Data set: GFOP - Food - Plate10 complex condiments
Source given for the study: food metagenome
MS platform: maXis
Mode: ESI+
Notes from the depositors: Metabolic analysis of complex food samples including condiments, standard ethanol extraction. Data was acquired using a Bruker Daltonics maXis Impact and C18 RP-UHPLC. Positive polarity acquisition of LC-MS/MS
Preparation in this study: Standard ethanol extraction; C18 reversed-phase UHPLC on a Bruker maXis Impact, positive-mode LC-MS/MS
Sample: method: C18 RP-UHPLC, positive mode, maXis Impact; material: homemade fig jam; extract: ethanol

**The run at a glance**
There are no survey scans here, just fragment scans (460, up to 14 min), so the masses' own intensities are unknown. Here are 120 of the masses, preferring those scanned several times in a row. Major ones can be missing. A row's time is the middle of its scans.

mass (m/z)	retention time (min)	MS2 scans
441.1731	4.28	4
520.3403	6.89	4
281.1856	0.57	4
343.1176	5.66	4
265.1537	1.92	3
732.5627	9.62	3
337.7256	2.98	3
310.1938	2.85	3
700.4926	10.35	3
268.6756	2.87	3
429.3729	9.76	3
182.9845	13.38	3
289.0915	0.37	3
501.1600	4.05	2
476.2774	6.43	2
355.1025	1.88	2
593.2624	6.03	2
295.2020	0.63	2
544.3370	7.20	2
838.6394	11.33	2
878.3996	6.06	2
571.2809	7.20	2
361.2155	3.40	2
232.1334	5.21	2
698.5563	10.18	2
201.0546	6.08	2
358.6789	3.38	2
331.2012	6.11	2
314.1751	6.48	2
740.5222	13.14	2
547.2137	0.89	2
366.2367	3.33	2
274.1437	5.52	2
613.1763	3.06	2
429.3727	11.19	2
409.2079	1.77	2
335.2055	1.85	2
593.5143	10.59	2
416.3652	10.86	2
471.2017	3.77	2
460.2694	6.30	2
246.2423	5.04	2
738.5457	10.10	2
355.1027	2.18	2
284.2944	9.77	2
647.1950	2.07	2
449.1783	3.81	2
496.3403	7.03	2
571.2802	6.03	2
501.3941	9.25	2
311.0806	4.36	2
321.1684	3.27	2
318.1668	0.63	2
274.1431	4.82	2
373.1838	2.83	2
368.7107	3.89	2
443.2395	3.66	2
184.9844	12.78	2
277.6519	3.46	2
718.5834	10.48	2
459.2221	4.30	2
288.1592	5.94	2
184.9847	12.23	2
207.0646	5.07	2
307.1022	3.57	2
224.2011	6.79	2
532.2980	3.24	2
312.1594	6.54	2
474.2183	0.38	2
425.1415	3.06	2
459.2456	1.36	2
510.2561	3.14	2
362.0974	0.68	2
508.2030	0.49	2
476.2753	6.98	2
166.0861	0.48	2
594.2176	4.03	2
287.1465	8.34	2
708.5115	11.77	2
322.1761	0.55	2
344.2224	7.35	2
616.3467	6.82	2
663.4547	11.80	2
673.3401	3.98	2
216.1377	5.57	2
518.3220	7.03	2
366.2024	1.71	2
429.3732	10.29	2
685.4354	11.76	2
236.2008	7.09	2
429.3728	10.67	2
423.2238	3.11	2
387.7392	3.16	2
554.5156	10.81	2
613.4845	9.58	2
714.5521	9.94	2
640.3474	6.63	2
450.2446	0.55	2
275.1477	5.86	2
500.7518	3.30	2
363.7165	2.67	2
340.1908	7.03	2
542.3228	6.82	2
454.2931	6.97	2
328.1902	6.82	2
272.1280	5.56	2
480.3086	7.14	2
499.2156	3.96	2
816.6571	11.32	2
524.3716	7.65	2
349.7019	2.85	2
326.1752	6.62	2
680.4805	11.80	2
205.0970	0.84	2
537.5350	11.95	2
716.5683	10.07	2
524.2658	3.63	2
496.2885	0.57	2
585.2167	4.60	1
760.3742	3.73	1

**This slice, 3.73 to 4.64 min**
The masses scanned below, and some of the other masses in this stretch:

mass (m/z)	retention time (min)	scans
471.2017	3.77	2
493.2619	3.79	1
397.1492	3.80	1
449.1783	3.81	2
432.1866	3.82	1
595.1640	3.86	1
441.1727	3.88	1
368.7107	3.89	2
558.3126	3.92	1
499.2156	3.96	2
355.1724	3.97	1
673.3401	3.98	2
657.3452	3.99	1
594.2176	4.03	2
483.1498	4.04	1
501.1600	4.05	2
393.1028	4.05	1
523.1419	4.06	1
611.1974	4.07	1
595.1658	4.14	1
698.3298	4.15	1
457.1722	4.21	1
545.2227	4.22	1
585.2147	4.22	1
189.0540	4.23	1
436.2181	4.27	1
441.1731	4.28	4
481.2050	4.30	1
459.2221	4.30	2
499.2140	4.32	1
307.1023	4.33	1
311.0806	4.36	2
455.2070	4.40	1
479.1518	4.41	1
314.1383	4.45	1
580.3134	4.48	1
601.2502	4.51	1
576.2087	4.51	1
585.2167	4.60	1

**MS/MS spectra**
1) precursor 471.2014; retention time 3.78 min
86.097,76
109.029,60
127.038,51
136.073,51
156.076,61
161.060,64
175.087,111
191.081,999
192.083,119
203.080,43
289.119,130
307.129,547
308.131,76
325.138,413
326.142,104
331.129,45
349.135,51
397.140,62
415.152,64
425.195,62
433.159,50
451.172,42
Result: Ion formula C26H31O8+; adduct and structure open. A better scan would help confirm this. Much of the strong signal is not assigned to this ion.

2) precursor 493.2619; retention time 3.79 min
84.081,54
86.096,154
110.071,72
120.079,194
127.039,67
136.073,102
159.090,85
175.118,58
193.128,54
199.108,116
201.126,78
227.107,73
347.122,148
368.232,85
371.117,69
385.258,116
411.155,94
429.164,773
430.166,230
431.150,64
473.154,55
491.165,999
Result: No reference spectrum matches. Formula: undetermined. By mass alone: 86.096 C5H12N+, 84.081 C5H10N+. Often a marker: 86.096 (leucine or isoleucine immonium); isomers are possible.

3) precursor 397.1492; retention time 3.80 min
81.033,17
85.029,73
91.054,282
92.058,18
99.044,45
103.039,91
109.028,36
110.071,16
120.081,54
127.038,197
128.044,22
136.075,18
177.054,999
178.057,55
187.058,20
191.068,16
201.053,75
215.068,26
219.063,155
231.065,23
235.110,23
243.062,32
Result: Ion C19H25O9+, likely [M+H]+ of C19H24O9; structure open.
Peak formulas, by exact mass: m/z 85.029 C4H5O2+; m/z 91.054 C7H7+; m/z 99.044 C5H7O2+; m/z 103.039 C4H7O3+; m/z 127.038 C6H7O3+; m/z 177.054 C10H9O3+; m/z 201.053 C12H9O3+; m/z 219.063 C12H11O4+

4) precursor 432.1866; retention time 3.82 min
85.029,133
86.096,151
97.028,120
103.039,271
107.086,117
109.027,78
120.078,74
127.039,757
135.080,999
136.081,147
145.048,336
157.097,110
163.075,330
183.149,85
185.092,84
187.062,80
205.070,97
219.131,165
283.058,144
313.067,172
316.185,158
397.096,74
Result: Best ion formula, uncertain: C19H30NO10+.
Peak formulas, by exact mass: m/z 85.029 C4H5O2+; m/z 86.096 C5H12N+; m/z 97.028 C5H5O2+; m/z 103.039 C4H7O3+; m/z 107.086 C8H11+; m/z 109.027 C6H5O2+; m/z 127.039 C6H7O3+; m/z 135.080 C9H11O+; m/z 163.075 C10H11O2+; m/z 205.070 C8H13O6+

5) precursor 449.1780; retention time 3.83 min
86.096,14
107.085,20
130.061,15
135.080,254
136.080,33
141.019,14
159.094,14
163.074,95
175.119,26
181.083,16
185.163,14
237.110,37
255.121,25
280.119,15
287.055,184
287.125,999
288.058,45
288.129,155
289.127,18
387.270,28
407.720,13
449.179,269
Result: Ion C21H30NaO9+, likely [M+Na]+ of C21H30O9; structure open.
Peak formulas, by exact mass: m/z 135.080 C9H11O+; m/z 163.074 C10H11O2+; m/z 287.125 C15H20NaO4+; m/z 449.179 precursor

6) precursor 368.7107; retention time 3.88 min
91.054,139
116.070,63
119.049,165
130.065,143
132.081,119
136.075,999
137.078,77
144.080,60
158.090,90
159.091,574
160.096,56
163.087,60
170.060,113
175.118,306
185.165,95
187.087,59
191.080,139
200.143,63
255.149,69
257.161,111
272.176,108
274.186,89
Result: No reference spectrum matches. Formula: undetermined. By mass alone: 159.091 C10H11N2+, 144.080 C10H10N+, 132.081 C9H10N+, 130.065 C9H8N+, 116.070 C5H10NO2+, 91.054 C7H7+. Often a marker: 159.091 (tryptophan immonium); isomers are possible.

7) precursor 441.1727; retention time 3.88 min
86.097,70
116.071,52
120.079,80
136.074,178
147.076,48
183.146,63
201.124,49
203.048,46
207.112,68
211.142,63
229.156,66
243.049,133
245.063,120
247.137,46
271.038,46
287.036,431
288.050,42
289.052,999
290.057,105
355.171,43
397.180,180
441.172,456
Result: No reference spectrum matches. Formula: undetermined. By mass alone: 116.071 C5H10NO2+, 86.097 C5H12N+.

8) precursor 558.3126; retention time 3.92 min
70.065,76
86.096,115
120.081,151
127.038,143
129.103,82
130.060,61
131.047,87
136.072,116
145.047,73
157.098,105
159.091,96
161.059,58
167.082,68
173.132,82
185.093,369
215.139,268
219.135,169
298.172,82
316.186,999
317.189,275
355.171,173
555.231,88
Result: Best ion formula, uncertain: C25H44N5O9+.
Peak formulas, by exact mass: m/z 70.065 C4H8N+; m/z 86.096 C5H12N+; m/z 120.081 C8H10N+; m/z 159.091 C10H11N2+; m/z 161.059 C10H9O2+; m/z 167.082 C8H11N2O2+; m/z 173.132 C13H17+; m/z 215.139 C10H19N2O3+; m/z 219.135 C12H17N3O+•; m/z 298.172 C9H24N5O6+; m/z 316.186 C14H26N3O5+; m/z 355.171 C13H27N2O9+

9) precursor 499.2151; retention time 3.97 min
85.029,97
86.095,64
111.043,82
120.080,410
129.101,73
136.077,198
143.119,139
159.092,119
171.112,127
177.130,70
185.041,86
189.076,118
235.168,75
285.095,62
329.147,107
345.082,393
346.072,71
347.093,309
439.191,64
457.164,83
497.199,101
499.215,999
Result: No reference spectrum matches. Formula: undetermined. By mass alone: 85.029 C4H5O2+.

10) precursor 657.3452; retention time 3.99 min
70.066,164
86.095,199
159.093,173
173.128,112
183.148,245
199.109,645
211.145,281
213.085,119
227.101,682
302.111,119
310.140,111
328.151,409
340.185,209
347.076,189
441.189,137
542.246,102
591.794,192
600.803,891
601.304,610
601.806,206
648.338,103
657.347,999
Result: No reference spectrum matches. Formula: undetermined. By mass alone: 70.066 C4H8N+. Often a marker: 70.066 (proline immonium); isomers are possible.

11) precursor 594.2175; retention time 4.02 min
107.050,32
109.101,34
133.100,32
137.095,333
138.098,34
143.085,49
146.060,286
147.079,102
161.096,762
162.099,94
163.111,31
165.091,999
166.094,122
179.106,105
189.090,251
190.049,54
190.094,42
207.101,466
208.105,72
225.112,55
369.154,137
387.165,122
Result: Likely CC(=CC=CCC(C)C(O)CC(=O)O)C(=O)OCC1OC(OC2(C(=O)O)CC(=O)Nc3ccccc32)C(O)C(O)C1O or a close isomer (C28H35NO13, [M+H]+).
Peak formulas, by exact mass: m/z 137.095 C9H13O+; m/z 143.085 C11H11+; m/z 146.060 C9H8NO+; m/z 161.096 C11H13O+; m/z 165.091 C10H13O2+; m/z 179.106 C11H15O2+; m/z 189.090 C12H13O2+; m/z 190.049 C10H8NO3+; m/z 207.101 C12H15O3+; m/z 225.112 C12H17O4+; m/z 369.154 C18H25O8+; m/z 387.165 C18H27O9+

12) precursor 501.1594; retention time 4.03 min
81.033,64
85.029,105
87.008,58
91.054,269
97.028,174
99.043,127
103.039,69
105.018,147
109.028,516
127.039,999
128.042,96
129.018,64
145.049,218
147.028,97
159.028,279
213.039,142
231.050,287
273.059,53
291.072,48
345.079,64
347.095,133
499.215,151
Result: Ion C22H29O13+, likely [M+H]+ of C22H28O13; structure open.
Peak formulas, by exact mass: m/z 81.033 C5H5O+; m/z 85.029 C4H5O2+; m/z 87.008 C3H3O3+; m/z 91.054 C7H7+; m/z 97.028 C5H5O2+; m/z 99.043 C5H7O2+; m/z 103.039 C4H7O3+; m/z 105.018 C3H5O4+; m/z 109.028 C6H5O2+; m/z 127.039 C6H7O3+; m/z 129.018 C5H5O4+; m/z 145.049 C6H9O4+; m/z 147.028 C5H7O5+; m/z 159.028 C6H7O5+; m/z 213.039 C9H9O6+; m/z 231.050 C9H11O7+; m/z 273.059 C11H13O8+; m/z 291.072 C11H15O9+; m/z 347.095 C14H19O10+

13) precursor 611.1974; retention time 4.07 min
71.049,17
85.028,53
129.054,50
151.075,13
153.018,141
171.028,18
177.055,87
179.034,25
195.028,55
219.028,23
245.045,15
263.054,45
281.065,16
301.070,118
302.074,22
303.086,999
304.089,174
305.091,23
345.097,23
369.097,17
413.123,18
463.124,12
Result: [M+H]+ of C28H34O15; a weak lead is Hesperidin, COc1ccc(C2CC(=O)c3c(O)cc(OC4OC(COC5OC(C)C(O)C(O)C5O)C(O)C(O)C4O)cc3O2)cc1O or something close to it. Likely class: Flavonoids.
Peak formulas, by exact mass: m/z 85.028 C4H5O2+; m/z 129.054 C6H9O3+; m/z 153.018 C7H5O4+; m/z 177.055 C10H9O3+; m/z 195.028 C9H7O5+; m/z 263.054 C13H11O6+; m/z 301.070 C16H13O6+; m/z 303.086 C16H15O6+

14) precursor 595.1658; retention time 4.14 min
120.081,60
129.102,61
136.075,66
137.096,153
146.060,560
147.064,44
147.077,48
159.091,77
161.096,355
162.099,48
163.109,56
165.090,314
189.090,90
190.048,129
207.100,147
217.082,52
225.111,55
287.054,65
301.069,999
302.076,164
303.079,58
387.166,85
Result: Ion formula C27H31O15+; adduct and structure open. Likely class: Flavonoids.
Peak formulas, by exact mass: m/z 137.096 C9H13O+; m/z 161.096 C11H13O+; m/z 165.090 C10H13O2+; m/z 189.090 C12H13O2+; m/z 225.111 C12H17O4+; m/z 287.054 C15H11O6+; m/z 301.069 C16H13O6+; m/z 302.076 C16H14O6+•

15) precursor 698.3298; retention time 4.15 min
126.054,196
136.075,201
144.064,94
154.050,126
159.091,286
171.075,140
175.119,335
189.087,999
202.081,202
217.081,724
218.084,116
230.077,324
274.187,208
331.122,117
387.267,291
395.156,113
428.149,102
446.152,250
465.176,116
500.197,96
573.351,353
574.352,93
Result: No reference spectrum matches. Formula: undetermined. By mass alone: 159.091 C10H11N2+, 154.050 C7H8NO3+. Often a marker: 159.091 (tryptophan immonium); isomers are possible.

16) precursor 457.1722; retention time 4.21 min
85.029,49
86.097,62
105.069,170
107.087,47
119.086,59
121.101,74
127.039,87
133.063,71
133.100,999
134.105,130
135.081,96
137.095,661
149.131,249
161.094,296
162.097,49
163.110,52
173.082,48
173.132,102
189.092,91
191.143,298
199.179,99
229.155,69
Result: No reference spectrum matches. Tentative formulas, best first: C22H25N4O7+, score 0.31. By mass alone: 173.132 C13H17+, 149.131 C11H17+, 135.081 C9H11O+, 133.100 C10H13+, 127.039 C6H7O3+, 121.101 C9H13+, 119.086 C9H11+, 105.069 C8H9+, 86.097 C5H12N+.

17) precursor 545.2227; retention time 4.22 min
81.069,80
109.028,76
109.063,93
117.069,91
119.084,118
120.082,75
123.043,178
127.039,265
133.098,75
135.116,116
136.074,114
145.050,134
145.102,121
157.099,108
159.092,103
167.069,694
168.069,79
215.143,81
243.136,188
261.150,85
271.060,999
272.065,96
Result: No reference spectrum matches. Formula: undetermined. By mass alone: 135.116 C10H15+, 117.069 C9H9+.

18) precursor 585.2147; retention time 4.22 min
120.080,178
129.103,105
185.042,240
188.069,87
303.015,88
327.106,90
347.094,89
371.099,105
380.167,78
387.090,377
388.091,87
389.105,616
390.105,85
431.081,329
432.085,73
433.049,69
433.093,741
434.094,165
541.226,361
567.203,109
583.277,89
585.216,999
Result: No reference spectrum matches. Formula: undetermined. Mass differences fit H2O to 567.203, CO2 to 541.226. By mass alone: 120.080 C8H10N+. Often a marker: 120.080 (phenylalanine immonium); isomers are possible.

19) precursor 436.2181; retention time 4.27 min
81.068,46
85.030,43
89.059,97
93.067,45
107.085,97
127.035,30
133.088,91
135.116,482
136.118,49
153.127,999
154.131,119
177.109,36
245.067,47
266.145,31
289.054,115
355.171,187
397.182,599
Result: Ion C19H34NO10+, likely [M+NH4]+ of C19H30O10; structure open.
Peak formulas, by exact mass: m/z 89.059 C4H9O2+; m/z 107.085 C8H11+; m/z 135.116 C10H15+; m/z 153.127 C10H17O+

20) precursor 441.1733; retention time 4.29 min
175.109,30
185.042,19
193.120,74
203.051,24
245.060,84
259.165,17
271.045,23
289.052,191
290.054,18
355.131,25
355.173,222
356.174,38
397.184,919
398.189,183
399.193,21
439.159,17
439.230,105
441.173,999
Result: Elutes with scan 19, and the two masses fit one molecule, C19H30O10, as [M+NH4]+ there and [M+Na]+ here. The ion is then C19H30NaO10+.
Peak formulas, by exact mass: m/z 193.120 C10H18NaO2+; m/z 289.052 C9H14NaO9+; m/z 355.173 C16H28NaO7+; m/z 397.184 C18H30NaO8+; m/z 441.173 precursor

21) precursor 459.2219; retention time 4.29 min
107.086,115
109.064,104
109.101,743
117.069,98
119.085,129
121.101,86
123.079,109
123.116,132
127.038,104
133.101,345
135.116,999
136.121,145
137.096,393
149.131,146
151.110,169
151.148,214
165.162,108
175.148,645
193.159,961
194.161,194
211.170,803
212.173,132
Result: [M+H]+ of C22H34O10; a weak lead is CC1=CC(=O)CC(C)(C)C1CCC(C)OC1OC(COC(=O)CC(=O)O)C(O)C(O)C1O or something close to it. Likely class: Fatty Acyls.
Peak formulas, by exact mass: m/z 107.086 C8H11+; m/z 109.064 C7H9O+; m/z 109.101 C8H13+; m/z 117.069 C9H9+; m/z 119.085 C9H11+; m/z 121.101 C9H13+; m/z 123.079 C8H11O+; m/z 123.116 C9H15+; m/z 133.101 C10H13+; m/z 135.116 C10H15+; m/z 137.096 C9H13O+; m/z 149.131 C11H17+; m/z 151.148 C11H19+; m/z 175.148 C13H19+; m/z 193.159 C13H21O+

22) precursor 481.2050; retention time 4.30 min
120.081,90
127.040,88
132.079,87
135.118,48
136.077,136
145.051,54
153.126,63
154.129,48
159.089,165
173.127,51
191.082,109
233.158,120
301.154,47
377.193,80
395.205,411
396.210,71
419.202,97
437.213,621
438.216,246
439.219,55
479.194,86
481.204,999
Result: Elutes with scan 21, and together they fit one molecule, C22H34O10, as [M+H]+ there and [M+Na]+ here. Going by this scan only: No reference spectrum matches. Formula: undetermined. Mass differences fit CO2 to 437.213, C3H2O3 to 395.205. By mass alone: 127.040 C6H7O3+, 120.081 C8H10N+.

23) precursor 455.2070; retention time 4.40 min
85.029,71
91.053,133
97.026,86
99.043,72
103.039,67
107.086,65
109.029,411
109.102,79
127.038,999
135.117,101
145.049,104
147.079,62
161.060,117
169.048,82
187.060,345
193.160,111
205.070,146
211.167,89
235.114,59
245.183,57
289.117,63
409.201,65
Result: Best ion formula, uncertain: C26H31O7+.
Peak formulas, by exact mass: m/z 85.029 C4H5O2+; m/z 91.053 C7H7+; m/z 103.039 C4H7O3+; m/z 107.086 C8H11+; m/z 109.029 C6H5O2+; m/z 109.102 C8H13+; m/z 127.038 C6H7O3+; m/z 135.117 C10H15+; m/z 145.049 C6H9O4+; m/z 147.079 C10H11O+; m/z 187.060 C8H11O5+; m/z 205.070 C8H13O6+; m/z 409.201 C25H29O5+

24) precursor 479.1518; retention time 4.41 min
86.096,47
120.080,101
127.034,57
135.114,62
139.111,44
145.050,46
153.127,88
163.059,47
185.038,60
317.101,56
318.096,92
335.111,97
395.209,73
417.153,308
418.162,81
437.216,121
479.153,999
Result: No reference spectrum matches. Formula: undetermined. By mass alone: 153.127 C10H17O+, 120.080 C8H10N+, 86.096 C5H12N+. Often a marker: 120.080 (phenylalanine immonium), 86.096 (leucine or isoleucine immonium); isomers are possible.

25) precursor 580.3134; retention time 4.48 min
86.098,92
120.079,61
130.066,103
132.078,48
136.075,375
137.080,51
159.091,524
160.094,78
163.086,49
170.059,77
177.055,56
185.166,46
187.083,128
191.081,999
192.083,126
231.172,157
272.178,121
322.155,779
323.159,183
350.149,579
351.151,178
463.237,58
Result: Best ion formula, uncertain: C31H42N5O6+.
Peak formulas, by exact mass: m/z 136.075 C8H10NO+; m/z 159.091 C10H11N2+; m/z 163.086 C9H11N2O+; m/z 177.055 C10H9O3+; m/z 187.083 C6H11N4O3+; m/z 191.081 C10H11N2O2+; m/z 231.172 C14H21N3+•; m/z 272.178 C18H24O2+•; m/z 322.155 C19H20N3O2+; m/z 350.149 C20H20N3O3+

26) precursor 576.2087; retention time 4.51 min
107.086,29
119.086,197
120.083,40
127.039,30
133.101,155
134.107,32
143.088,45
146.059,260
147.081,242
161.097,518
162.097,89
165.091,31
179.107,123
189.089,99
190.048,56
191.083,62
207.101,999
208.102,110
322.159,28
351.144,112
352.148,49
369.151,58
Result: Best ion formula, uncertain: C28H34NO12+.
Peak formulas, by exact mass: m/z 119.086 C9H11+; m/z 133.101 C10H13+; m/z 146.059 C9H8NO+; m/z 147.081 C10H11O+; m/z 179.107 C11H15O2+; m/z 207.101 C12H15O3+; m/z 351.144 C18H23O7+

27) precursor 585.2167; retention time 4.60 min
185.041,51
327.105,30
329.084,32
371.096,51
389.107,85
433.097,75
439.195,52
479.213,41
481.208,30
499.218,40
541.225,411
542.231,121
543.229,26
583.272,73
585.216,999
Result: Ion C25H38NaO14+, likely [M+Na]+ of C25H38O14; structure open.
Peak formulas, by exact mass: m/z 329.084 C12H18NaO9+; m/z 389.107 C16H21O11+; m/z 479.213 C21H35O12+; m/z 481.208 C24H33O10+; m/z 499.218 C24H35O11+; m/z 541.225 C24H38NaO12+; m/z 585.216 precursor

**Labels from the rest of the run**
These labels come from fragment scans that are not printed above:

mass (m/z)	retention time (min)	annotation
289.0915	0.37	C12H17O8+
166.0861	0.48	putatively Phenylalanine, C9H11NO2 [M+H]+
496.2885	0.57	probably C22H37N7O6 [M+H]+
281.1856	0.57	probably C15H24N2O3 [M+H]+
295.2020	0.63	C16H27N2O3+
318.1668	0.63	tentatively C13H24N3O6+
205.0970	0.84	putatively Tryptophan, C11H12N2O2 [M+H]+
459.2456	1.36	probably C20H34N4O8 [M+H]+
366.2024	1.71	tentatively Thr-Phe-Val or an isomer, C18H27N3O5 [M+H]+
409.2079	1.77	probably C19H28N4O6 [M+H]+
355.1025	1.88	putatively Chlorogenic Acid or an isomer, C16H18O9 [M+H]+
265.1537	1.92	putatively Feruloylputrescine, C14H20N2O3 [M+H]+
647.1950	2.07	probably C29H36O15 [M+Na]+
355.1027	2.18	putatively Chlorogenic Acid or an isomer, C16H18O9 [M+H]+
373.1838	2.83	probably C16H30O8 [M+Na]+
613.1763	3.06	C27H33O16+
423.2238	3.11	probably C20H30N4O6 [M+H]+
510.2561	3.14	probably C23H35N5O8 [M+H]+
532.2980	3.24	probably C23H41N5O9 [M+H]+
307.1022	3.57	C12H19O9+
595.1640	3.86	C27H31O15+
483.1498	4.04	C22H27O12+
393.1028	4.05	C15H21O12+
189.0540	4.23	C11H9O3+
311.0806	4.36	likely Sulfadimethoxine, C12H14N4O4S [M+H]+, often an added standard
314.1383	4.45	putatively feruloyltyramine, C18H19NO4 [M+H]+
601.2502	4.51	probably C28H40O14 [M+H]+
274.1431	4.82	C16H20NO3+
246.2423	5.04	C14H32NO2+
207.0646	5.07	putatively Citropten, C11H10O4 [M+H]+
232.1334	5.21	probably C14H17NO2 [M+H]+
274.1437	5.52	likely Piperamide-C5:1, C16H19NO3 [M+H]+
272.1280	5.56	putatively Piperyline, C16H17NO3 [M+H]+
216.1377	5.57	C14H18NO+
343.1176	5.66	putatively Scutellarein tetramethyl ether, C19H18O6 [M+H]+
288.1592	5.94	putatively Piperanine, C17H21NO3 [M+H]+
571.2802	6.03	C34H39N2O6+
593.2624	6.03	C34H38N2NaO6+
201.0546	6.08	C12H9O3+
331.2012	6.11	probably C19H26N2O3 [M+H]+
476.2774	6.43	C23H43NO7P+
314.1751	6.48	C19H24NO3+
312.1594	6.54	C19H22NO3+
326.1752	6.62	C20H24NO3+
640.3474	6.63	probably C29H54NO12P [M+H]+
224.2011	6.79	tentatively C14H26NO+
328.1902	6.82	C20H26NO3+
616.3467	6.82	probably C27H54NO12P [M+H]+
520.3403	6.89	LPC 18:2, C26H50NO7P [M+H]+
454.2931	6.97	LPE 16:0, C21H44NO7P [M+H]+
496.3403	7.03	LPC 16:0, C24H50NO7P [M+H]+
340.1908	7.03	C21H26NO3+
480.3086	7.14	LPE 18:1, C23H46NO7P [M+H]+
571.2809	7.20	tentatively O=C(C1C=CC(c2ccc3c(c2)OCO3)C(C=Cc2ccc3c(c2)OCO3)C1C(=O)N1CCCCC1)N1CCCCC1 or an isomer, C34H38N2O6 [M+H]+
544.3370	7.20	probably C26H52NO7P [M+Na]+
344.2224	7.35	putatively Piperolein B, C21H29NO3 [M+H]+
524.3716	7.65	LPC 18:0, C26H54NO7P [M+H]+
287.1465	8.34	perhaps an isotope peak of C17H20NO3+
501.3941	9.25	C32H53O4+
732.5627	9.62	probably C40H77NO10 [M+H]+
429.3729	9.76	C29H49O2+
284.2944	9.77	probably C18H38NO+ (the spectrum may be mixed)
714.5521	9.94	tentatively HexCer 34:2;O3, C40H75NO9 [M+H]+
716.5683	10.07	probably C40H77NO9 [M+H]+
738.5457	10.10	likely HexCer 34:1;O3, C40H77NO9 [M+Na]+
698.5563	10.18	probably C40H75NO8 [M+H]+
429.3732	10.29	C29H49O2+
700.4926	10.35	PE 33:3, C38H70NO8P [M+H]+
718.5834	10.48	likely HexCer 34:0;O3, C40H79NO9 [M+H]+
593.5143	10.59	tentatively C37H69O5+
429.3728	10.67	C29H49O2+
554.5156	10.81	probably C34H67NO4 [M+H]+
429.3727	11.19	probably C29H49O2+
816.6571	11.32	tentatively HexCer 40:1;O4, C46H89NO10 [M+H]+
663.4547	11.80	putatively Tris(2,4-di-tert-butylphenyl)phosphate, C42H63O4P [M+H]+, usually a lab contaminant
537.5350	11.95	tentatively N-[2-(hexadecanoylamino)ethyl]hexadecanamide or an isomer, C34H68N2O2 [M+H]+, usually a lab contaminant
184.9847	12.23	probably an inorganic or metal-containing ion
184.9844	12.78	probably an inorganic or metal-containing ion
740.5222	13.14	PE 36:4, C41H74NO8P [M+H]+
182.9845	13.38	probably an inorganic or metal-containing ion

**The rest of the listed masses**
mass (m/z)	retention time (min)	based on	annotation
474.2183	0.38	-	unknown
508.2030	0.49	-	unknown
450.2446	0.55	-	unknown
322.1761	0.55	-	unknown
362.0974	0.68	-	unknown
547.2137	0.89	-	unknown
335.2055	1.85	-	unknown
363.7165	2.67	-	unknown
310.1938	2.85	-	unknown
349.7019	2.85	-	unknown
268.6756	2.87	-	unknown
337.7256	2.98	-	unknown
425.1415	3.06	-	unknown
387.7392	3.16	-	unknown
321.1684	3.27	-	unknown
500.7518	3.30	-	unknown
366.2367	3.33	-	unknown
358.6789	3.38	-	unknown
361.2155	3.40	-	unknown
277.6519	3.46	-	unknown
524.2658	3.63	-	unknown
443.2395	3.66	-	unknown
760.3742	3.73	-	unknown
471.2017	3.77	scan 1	probably C26H31O8+ (the spectrum may be mixed)
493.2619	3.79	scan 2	unknown
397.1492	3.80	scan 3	probably C19H24O9 [M+H]+
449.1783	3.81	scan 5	probably C21H30O9 [M+Na]+
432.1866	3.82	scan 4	tentatively C19H30NO10+
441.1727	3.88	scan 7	unknown
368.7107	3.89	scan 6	unknown
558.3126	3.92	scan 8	tentatively C25H44N5O9+
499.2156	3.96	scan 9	unknown
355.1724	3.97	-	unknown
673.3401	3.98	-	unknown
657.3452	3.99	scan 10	unknown
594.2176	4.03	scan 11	likely CC(=CC=CCC(C)C(O)CC(=O)O)C(=O)OCC1OC(OC2(C(=O)O)CC(=O)Nc3ccccc32)C(O)C(O)C1O or an isomer, C28H35NO13 [M+H]+
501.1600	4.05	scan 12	probably C22H28O13 [M+H]+
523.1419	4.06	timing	probably [M+Na]+ of the molecule that gives 501.1600 (C22H28O13)
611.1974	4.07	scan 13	tentatively Hesperidin or an isomer, C28H34O15 [M+H]+
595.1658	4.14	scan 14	C27H31O15+
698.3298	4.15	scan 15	unknown
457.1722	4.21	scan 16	unknown
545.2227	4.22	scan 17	unknown
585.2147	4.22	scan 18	unknown
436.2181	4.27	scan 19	probably C19H30O10 [M+NH4]+
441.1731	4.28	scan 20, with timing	probably [M+Na]+ of the molecule that gives 436.2181 (C19H30O10)
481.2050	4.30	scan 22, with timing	probably [M+Na]+ of the molecule that gives 459.2221 (C22H34O10)
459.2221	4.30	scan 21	tentatively CC1=CC(=O)CC(C)(C)C1CCC(C)OC1OC(COC(=O)CC(=O)O)C(O)C(O)C1O or an isomer, C22H34O10 [M+H]+
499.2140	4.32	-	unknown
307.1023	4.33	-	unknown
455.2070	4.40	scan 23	tentatively C26H31O7+
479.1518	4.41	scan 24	unknown
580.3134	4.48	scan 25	tentatively C31H42N5O6+
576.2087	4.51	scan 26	tentatively C28H34NO12+
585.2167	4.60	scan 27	probably C25H38O14 [M+Na]+
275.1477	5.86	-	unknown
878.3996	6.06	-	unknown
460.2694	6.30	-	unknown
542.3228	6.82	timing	probably [M+Na]+ of the molecule that gives 520.3403 (LPC 18:2)
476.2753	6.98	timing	probably [M+Na]+ of the molecule that gives 454.2931 (LPE 16:0)
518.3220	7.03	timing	probably [M+Na]+ of the molecule that gives 496.3403 (LPC 16:0)
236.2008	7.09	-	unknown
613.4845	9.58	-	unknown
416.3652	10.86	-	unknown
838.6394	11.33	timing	probably [M+Na]+ of the molecule that gives 816.6571 (tentatively HexCer 40:1;O4)
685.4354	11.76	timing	probably [M+Na]+ of the molecule that gives 663.4547 (putatively Tris(2,4-di-tert-butylphenyl)phosphate), usually a lab contaminant
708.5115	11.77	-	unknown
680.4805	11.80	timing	probably [M+NH4]+ of the molecule that gives 663.4547 (putatively Tris(2,4-di-tert-butylphenyl)phosphate), usually a lab contaminant

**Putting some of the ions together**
- At 4.05 min, 2 masses probably come from one molecule, C22H28O13: 501.1600 [M+H]+ and 523.1419 [M+Na]+.
- At 4.27 min, 2 masses probably come from one molecule, C19H30O10: 436.2181 [M+NH4]+ and 441.1731 [M+Na]+.
- At 4.30 min, 2 masses probably come from one molecule, tentatively CC1=CC(=O)CC(C)(C)C1CCC(C)OC1OC(COC(=O)CC(=O)O)C(O)C(O)C1O or an isomer (C22H34O10): 459.2221 [M+H]+ and 481.2050 [M+Na]+.
- At 6.89 min, 2 masses probably come from one molecule, LPC 18:2 (C26H50NO7P): 520.3403 [M+H]+ and 542.3228 [M+Na]+.
- At 6.97 min, 2 masses probably come from one molecule, LPE 16:0 (C21H44NO7P): 454.2931 [M+H]+ and 476.2753 [M+Na]+.
- At 7.03 min, 2 masses probably come from one molecule, LPC 16:0 (C24H50NO7P): 496.3403 [M+H]+ and 518.3220 [M+Na]+.
- At 11.32 min, 2 masses probably come from one molecule, tentatively HexCer 40:1;O4 (C46H89NO10): 816.6571 [M+H]+ and 838.6394 [M+Na]+.
- At 11.80 min, 3 masses probably come from one molecule, putatively Tris(2,4-di-tert-butylphenyl)phosphate (C42H63O4P), usually a lab contaminant: 663.4547 [M+H]+, 685.4354 [M+Na]+ and 680.4805 [M+NH4]+.